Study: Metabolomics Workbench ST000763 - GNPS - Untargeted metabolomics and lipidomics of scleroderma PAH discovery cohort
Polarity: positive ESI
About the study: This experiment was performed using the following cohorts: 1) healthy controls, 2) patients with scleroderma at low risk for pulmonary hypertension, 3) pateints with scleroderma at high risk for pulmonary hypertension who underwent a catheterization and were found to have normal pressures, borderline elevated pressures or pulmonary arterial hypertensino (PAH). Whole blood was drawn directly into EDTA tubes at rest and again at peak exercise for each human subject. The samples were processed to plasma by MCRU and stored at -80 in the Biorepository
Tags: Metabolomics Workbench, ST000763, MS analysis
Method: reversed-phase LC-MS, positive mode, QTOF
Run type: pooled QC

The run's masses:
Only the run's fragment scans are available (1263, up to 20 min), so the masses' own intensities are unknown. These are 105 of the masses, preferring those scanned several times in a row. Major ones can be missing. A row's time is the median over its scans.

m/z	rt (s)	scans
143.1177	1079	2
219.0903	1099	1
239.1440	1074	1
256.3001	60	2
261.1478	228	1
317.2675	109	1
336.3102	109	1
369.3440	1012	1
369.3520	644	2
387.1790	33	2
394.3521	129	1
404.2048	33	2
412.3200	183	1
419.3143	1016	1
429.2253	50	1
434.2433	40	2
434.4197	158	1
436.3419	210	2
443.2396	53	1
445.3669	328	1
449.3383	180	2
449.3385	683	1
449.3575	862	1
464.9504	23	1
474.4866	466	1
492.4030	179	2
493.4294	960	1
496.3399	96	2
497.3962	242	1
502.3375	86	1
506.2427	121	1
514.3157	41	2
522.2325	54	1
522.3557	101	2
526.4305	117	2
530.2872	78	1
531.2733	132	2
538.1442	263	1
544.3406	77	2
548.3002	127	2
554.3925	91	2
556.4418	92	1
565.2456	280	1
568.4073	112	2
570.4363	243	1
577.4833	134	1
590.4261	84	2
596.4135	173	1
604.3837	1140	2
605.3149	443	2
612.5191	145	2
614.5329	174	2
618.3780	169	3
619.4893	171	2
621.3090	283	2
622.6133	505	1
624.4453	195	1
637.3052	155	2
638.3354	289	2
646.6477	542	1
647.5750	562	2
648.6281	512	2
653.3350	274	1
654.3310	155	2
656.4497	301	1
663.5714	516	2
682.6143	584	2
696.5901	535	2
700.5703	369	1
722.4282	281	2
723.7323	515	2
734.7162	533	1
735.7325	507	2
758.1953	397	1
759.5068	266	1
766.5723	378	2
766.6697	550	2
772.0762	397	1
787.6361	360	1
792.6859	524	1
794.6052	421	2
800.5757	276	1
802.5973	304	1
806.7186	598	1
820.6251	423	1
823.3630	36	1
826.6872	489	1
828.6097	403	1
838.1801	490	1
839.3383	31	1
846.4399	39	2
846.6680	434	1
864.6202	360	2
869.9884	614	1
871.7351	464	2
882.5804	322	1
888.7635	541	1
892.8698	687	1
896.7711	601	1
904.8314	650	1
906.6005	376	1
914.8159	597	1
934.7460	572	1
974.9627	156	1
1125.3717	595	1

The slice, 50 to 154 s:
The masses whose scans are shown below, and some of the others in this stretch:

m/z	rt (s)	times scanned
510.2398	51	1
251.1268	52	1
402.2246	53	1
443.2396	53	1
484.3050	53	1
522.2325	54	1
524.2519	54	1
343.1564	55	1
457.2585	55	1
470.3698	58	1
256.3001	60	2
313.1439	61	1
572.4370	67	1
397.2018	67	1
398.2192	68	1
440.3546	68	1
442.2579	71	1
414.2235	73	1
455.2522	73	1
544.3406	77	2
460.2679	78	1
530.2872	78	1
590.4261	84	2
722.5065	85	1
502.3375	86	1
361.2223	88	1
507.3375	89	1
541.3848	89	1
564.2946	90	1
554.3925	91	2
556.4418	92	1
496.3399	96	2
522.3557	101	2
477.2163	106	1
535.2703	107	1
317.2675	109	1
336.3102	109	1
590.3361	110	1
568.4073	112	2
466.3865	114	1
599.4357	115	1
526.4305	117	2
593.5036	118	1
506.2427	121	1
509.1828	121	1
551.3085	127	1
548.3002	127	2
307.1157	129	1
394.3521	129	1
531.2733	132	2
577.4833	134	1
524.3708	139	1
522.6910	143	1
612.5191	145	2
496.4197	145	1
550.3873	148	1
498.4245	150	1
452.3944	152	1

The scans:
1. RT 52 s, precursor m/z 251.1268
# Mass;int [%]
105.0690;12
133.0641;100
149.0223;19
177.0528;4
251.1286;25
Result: Tentative composition C14H19O4+. A better scan would help confirm this.
Peaks: 105.0690: C8H9+ loss of C6H10O4 | 133.0641: C9H9O+ loss of C5H10O3 | 251.1286: C14H19O4+ (precursor)

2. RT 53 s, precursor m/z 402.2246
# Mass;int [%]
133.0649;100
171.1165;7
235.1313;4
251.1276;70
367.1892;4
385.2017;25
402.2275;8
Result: Tentative composition C23H32NO5+.
Peaks: 133.0649: C9H9O+ | 171.1165: C13H15+ | 251.1276: C14H19O4+ loss of C9H13NO | 385.2017: C23H29O5+ loss of NH3 | 402.2275: C23H32NO5+ (precursor)

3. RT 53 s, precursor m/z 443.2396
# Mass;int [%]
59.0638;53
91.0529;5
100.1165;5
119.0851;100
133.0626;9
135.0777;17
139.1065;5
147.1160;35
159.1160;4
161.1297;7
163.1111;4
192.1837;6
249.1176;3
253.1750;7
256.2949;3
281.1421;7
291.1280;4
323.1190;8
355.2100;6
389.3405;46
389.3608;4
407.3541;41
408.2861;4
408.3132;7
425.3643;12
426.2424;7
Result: Tentative composition C24H36NaO6+.

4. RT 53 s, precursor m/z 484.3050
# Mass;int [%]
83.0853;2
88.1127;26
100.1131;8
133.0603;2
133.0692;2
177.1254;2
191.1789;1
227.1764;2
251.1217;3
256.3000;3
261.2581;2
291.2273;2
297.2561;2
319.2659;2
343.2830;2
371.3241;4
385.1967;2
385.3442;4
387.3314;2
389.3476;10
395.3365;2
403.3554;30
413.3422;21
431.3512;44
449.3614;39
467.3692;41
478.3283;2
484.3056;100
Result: Low-mass fragments fit 100.1131 C6H14N+, 88.1127 C5H14N+.

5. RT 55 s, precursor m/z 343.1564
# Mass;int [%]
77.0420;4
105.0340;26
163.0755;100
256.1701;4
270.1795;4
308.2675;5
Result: Tentative composition C20H23O5+. This ion alone may not settle the call.
Peaks: 105.0340: C7H5O+ | 163.0755: C10H11O2+ loss of C10H12O3

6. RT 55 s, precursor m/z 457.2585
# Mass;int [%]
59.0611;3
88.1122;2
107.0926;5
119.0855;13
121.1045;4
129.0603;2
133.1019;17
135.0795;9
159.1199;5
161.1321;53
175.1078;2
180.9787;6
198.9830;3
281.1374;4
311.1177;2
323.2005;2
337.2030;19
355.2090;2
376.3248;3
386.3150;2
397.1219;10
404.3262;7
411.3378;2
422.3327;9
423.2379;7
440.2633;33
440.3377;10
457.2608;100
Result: Tentative composition C25H34FN4O3+. A better scan would help confirm this.
Peaks: 59.0611: C2H7N2+ | 88.1122: C5H14N+ | 119.0855: C9H11+ | 161.1321: C12H17+ | 423.2379: C24H31N4O3+ loss of CH3F | 457.2608: C25H34FN4O3+ (precursor)

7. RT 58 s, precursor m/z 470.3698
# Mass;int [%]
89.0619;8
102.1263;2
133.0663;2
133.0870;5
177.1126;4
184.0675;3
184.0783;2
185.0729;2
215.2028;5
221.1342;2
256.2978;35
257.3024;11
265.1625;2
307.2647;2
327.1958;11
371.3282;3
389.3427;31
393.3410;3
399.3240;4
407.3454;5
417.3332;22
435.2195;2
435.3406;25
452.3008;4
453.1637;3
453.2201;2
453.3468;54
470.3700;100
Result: Tentative composition C23H52NO8+. A better scan would help confirm this.

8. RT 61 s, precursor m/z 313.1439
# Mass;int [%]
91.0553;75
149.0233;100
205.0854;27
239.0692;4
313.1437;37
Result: Likely Benzyl butyl phthalate, CCCCOC(=O)c1ccccc1C(=O)OCc1ccccc1 or a close isomer (C19H20O4, [M+H]+). Class: Benzene and substituted derivatives.
Structure candidates for C19H20O4 [M+H]+, most likely first: Benzyl butyl phthalate, CCCCOC(=O)c1ccccc1C(=O)OCc1ccccc1: 0.45 | other: 0.55
Peaks: 91.0553: C7H7+ | 149.0233: C8H5O3+ loss of C11H16O | 205.0854: C12H13O3+ loss of C7H8O | 313.1437: C19H21O4+ (precursor)

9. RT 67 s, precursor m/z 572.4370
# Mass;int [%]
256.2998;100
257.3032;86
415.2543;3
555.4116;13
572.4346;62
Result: Tentative composition C28H62NO10+. A better scan would help confirm this.
Peaks: 256.2998: C17H38N+ | 555.4116: C28H59O10+ loss of NH3 | 572.4346: C28H62NO10+ (precursor)

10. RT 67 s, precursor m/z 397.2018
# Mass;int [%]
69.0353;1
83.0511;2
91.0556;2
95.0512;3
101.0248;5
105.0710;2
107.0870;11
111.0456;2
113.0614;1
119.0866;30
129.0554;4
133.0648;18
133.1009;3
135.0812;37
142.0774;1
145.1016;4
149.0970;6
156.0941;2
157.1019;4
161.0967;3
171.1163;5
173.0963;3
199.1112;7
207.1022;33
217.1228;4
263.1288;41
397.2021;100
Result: Tentative composition C24H29O5+.
Structure candidates for C24H30O6 [M+H-H2O]+, most likely first: Dimethyldibenzylidene sorbitol, Cc1ccc(C2OC3COC(c4ccc(C)c(C)c4)OC3C(C(O)CO)O2)cc1C: 0.10 | Cc1cc(C)cc(C2OC3COC(c4cc(C)cc(C)c4)OC3C(C(O)CO)O2)c1: 0.03 | other: 0.87
Peaks: 105.0710: C8H9+ | 119.0866: C9H11+ | 129.0554: C6H9O3+ | 133.0648: C9H9O+ | 133.1009: C10H13+ | 135.0812: C9H11O+ | 145.1016: C11H13+ | 149.0970: C10H13O+ | 157.1019: C12H13+ | 161.0967: C11H13O+ | 171.1163: C13H15+ | 173.0963: C12H13O+ | 199.1112: C14H15O+ loss of C10H14O4 | 207.1022: C12H15O3+ loss of C12H14O2 | 217.1228: C14H17O2+ loss of C10H12O3 | 263.1288: C15H19O4+ loss of C9H10O | 397.2021: C24H29O5+ (precursor)

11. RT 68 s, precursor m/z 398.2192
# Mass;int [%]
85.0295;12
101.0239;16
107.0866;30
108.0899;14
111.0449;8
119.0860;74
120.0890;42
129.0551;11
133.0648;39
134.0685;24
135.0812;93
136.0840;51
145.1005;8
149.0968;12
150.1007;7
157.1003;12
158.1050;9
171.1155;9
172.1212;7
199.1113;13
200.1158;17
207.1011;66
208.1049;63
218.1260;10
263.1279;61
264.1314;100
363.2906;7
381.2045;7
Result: Low-mass fragments fit 149.0968 C10H13O+, 135.0812 C9H11O+, 129.0551 C6H9O3+, 119.0860 C9H11+, 111.0449 C6H7O2+, 107.0866 C8H11+, 101.0239 C4H5O3+, 85.0295 C4H5O2+.

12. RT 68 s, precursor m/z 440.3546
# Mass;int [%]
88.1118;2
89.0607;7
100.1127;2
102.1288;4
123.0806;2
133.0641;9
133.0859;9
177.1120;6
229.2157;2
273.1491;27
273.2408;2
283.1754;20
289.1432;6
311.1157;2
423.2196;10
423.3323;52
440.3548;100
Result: Low-mass fragments fit 102.1288 C6H16N+, 89.0607 C4H9O2+.

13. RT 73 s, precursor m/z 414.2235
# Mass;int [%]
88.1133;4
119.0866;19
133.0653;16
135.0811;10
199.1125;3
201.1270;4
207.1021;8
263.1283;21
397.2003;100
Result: Ion C24H32NO5+, likely [M+NH4]+ of C24H28O5; structure open.
Peaks: 119.0866: C9H11+ | 133.0653: C9H9O+ | 135.0811: C9H11O+ | 201.1270: C14H17O+ | 207.1021: C12H15O3+ | 263.1283: C15H19O4+ loss of C9H13NO | 397.2003: C24H29O5+ loss of NH3

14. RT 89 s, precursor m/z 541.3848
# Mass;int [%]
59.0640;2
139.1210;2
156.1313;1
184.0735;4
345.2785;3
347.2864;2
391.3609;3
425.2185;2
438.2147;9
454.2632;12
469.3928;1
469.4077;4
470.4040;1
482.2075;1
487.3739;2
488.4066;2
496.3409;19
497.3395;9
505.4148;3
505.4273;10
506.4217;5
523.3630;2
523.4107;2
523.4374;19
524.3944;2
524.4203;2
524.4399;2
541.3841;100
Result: Tentative composition C32H54NaO5+. This ion alone may not settle the call.

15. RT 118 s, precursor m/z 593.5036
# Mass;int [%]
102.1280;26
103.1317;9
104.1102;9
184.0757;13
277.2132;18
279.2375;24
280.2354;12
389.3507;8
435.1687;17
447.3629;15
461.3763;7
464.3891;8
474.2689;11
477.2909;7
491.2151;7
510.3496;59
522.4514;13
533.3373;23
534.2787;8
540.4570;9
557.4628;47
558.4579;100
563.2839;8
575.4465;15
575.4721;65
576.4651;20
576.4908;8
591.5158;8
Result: Low-mass fragments fit 102.1280 C6H16N+.

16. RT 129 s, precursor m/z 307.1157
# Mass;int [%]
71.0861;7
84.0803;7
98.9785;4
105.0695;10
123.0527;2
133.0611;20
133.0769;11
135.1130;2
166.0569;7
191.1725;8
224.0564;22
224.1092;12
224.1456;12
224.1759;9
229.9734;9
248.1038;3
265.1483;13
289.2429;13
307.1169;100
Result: Low-mass fragments fit 135.1130 C5H15N2O2+, 105.0695 C8H9+, 84.0803 C5H10N+, 71.0861 C5H11+. Commonly read as 84.0803 (lysine or pipecolate immonium), though other structures fit.

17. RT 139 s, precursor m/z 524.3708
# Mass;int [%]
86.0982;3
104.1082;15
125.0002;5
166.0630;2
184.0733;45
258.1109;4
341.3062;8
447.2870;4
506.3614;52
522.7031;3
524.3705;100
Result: lysophosphatidylcholine; LPC 18:0; C26H54NO7P; [M+H]+.
Peaks: 104.1082: C5H14NO+ | 125.0002: C2H6O4P+ | 166.0630: C5H13NO3P+ | 184.0733: C5H15NO4P+ | 258.1109: C8H21NO6P+ | 341.3062: C21H41O3+ loss of C5H14NO4P | 447.2870: C23H44O6P+ | 506.3614: C26H53NO6P+ loss of H2O | 524.3705: C26H55NO7P+ (precursor)

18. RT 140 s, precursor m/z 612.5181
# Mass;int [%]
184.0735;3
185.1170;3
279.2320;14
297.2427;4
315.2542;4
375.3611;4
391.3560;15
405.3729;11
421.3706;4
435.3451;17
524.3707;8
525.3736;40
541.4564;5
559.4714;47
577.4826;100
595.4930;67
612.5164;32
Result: Ion C36H70NO6+, likely [M+NH4]+ of C36H66O6; structure open.
Peaks: 279.2320: C18H31O2+ | 297.2427: C18H33O3+ | 315.2542: C18H35O4+ | 375.3611: C26H47O+ | 391.3560: C26H47O2+ | 405.3729: C27H49O2+ | 421.3706: C27H49O3+ loss of C9H21NO3 | 559.4714: C36H63O4+ loss of 2 H2O + NH3 | 577.4826: C36H65O5+ loss of H2O + NH3 | 595.4930: C36H67O6+ loss of NH3 | 612.5164: C36H70NO6+ (precursor)

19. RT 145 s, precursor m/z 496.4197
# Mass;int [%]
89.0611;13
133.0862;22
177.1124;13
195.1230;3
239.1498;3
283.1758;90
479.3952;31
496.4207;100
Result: Ion C26H58NO7+, likely [M+NH4]+ of C26H54O7; structure open.
Peaks: 283.1758: C12H27O7+ | 479.3952: C26H55O7+ loss of NH3 | 496.4207: C26H58NO7+ (precursor)

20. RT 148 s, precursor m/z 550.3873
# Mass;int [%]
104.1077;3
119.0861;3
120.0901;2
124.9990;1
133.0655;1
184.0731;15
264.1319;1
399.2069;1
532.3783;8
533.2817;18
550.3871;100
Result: Fragments are those of a lysophosphatidylcholine. Mass fits LPC 20:1, C28H56NO7P, as [M+H]+.
Peaks: 104.1077: C5H14NO+ | 119.0861: C9H11+ | 133.0655: C9H9O+ | 184.0731: C5H15NO4P+ | 532.3783: C28H55NO6P+ loss of H2O | 550.3871: C28H57NO7P+ (precursor)

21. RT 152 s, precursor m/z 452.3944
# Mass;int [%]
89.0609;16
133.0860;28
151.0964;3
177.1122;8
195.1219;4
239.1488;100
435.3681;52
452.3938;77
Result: Ion C24H54NO6+, likely [M+NH4]+ of C24H50O6; structure open. Class: Organooxygen compounds.
Structure candidates for C24H50O6 [M+NH4]+, most likely first: CCCCCCCCCCCCCCOCCOCCOCCOCCOCCO: 0.43 | CCCCCCCCCCCCC(C)OCCOCCOCCOCCOCCO (in silico): 0.05 | other: 0.52
Peaks: 239.1488: C10H23O6+ | 435.3681: C24H51O6+ loss of NH3 | 452.3938: C24H54NO6+ (precursor)

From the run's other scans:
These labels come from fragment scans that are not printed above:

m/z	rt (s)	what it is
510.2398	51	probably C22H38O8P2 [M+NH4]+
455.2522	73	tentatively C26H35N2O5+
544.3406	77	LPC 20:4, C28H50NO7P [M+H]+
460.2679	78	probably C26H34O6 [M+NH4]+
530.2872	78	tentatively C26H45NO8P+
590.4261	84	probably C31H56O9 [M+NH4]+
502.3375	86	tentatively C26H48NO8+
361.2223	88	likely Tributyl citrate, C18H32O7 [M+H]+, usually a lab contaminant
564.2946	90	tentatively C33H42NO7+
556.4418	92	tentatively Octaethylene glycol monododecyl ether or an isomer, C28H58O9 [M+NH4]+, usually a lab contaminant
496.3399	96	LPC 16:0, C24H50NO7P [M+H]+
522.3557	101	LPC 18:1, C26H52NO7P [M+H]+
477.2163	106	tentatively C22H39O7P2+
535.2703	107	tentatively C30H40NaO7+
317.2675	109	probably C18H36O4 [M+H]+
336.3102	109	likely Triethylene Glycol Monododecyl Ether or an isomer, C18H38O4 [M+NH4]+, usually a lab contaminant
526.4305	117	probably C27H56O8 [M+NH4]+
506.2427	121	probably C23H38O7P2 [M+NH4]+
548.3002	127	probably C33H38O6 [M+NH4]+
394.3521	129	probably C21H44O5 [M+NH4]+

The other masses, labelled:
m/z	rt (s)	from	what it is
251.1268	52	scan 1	tentatively C14H19O4+
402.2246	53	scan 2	tentatively C23H32NO5+
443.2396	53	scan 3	tentatively C24H36NaO6+
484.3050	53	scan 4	unlabelled
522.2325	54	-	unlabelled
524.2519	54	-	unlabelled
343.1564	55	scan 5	tentatively C20H23O5+
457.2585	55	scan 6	tentatively C25H34FN4O3+
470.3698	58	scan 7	tentatively C23H52NO8+
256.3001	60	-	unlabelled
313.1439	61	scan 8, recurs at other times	likely Benzyl butyl phthalate or an isomer, C19H20O4 [M+H]+, usually a lab contaminant (perhaps background, or a peak's tail)
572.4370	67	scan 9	tentatively C28H62NO10+
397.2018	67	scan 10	tentatively C24H29O5+
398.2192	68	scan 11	unlabelled
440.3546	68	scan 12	unlabelled
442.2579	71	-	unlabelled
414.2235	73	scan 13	probably C24H28O5 [M+NH4]+
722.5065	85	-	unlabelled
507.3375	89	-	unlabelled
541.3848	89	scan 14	tentatively C32H54NaO5+
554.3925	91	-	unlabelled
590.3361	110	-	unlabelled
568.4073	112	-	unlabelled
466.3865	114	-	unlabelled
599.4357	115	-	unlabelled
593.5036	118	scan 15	unlabelled
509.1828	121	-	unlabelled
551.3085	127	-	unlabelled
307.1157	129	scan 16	unlabelled
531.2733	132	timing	probably [M+H]+ of the molecule that gives 548.3002 (C33H38O6)
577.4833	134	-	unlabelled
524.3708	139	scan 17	LPC 18:0, C26H54NO7P [M+H]+
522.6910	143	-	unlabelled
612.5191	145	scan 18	probably C36H66O6 [M+NH4]+
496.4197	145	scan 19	probably C26H54O7 [M+NH4]+, in a PEG-type series, so probably a contaminant
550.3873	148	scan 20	LPC 20:1, C28H56NO7P [M+H]+
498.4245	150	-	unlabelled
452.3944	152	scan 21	probably C24H50O6 [M+NH4]+, in a PEG-type series, so probably a contaminant

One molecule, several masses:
- At 127 s, 2 masses probably come from one molecule, C33H38O6: 548.3002 [M+NH4]+ and 531.2733 [M+H]+.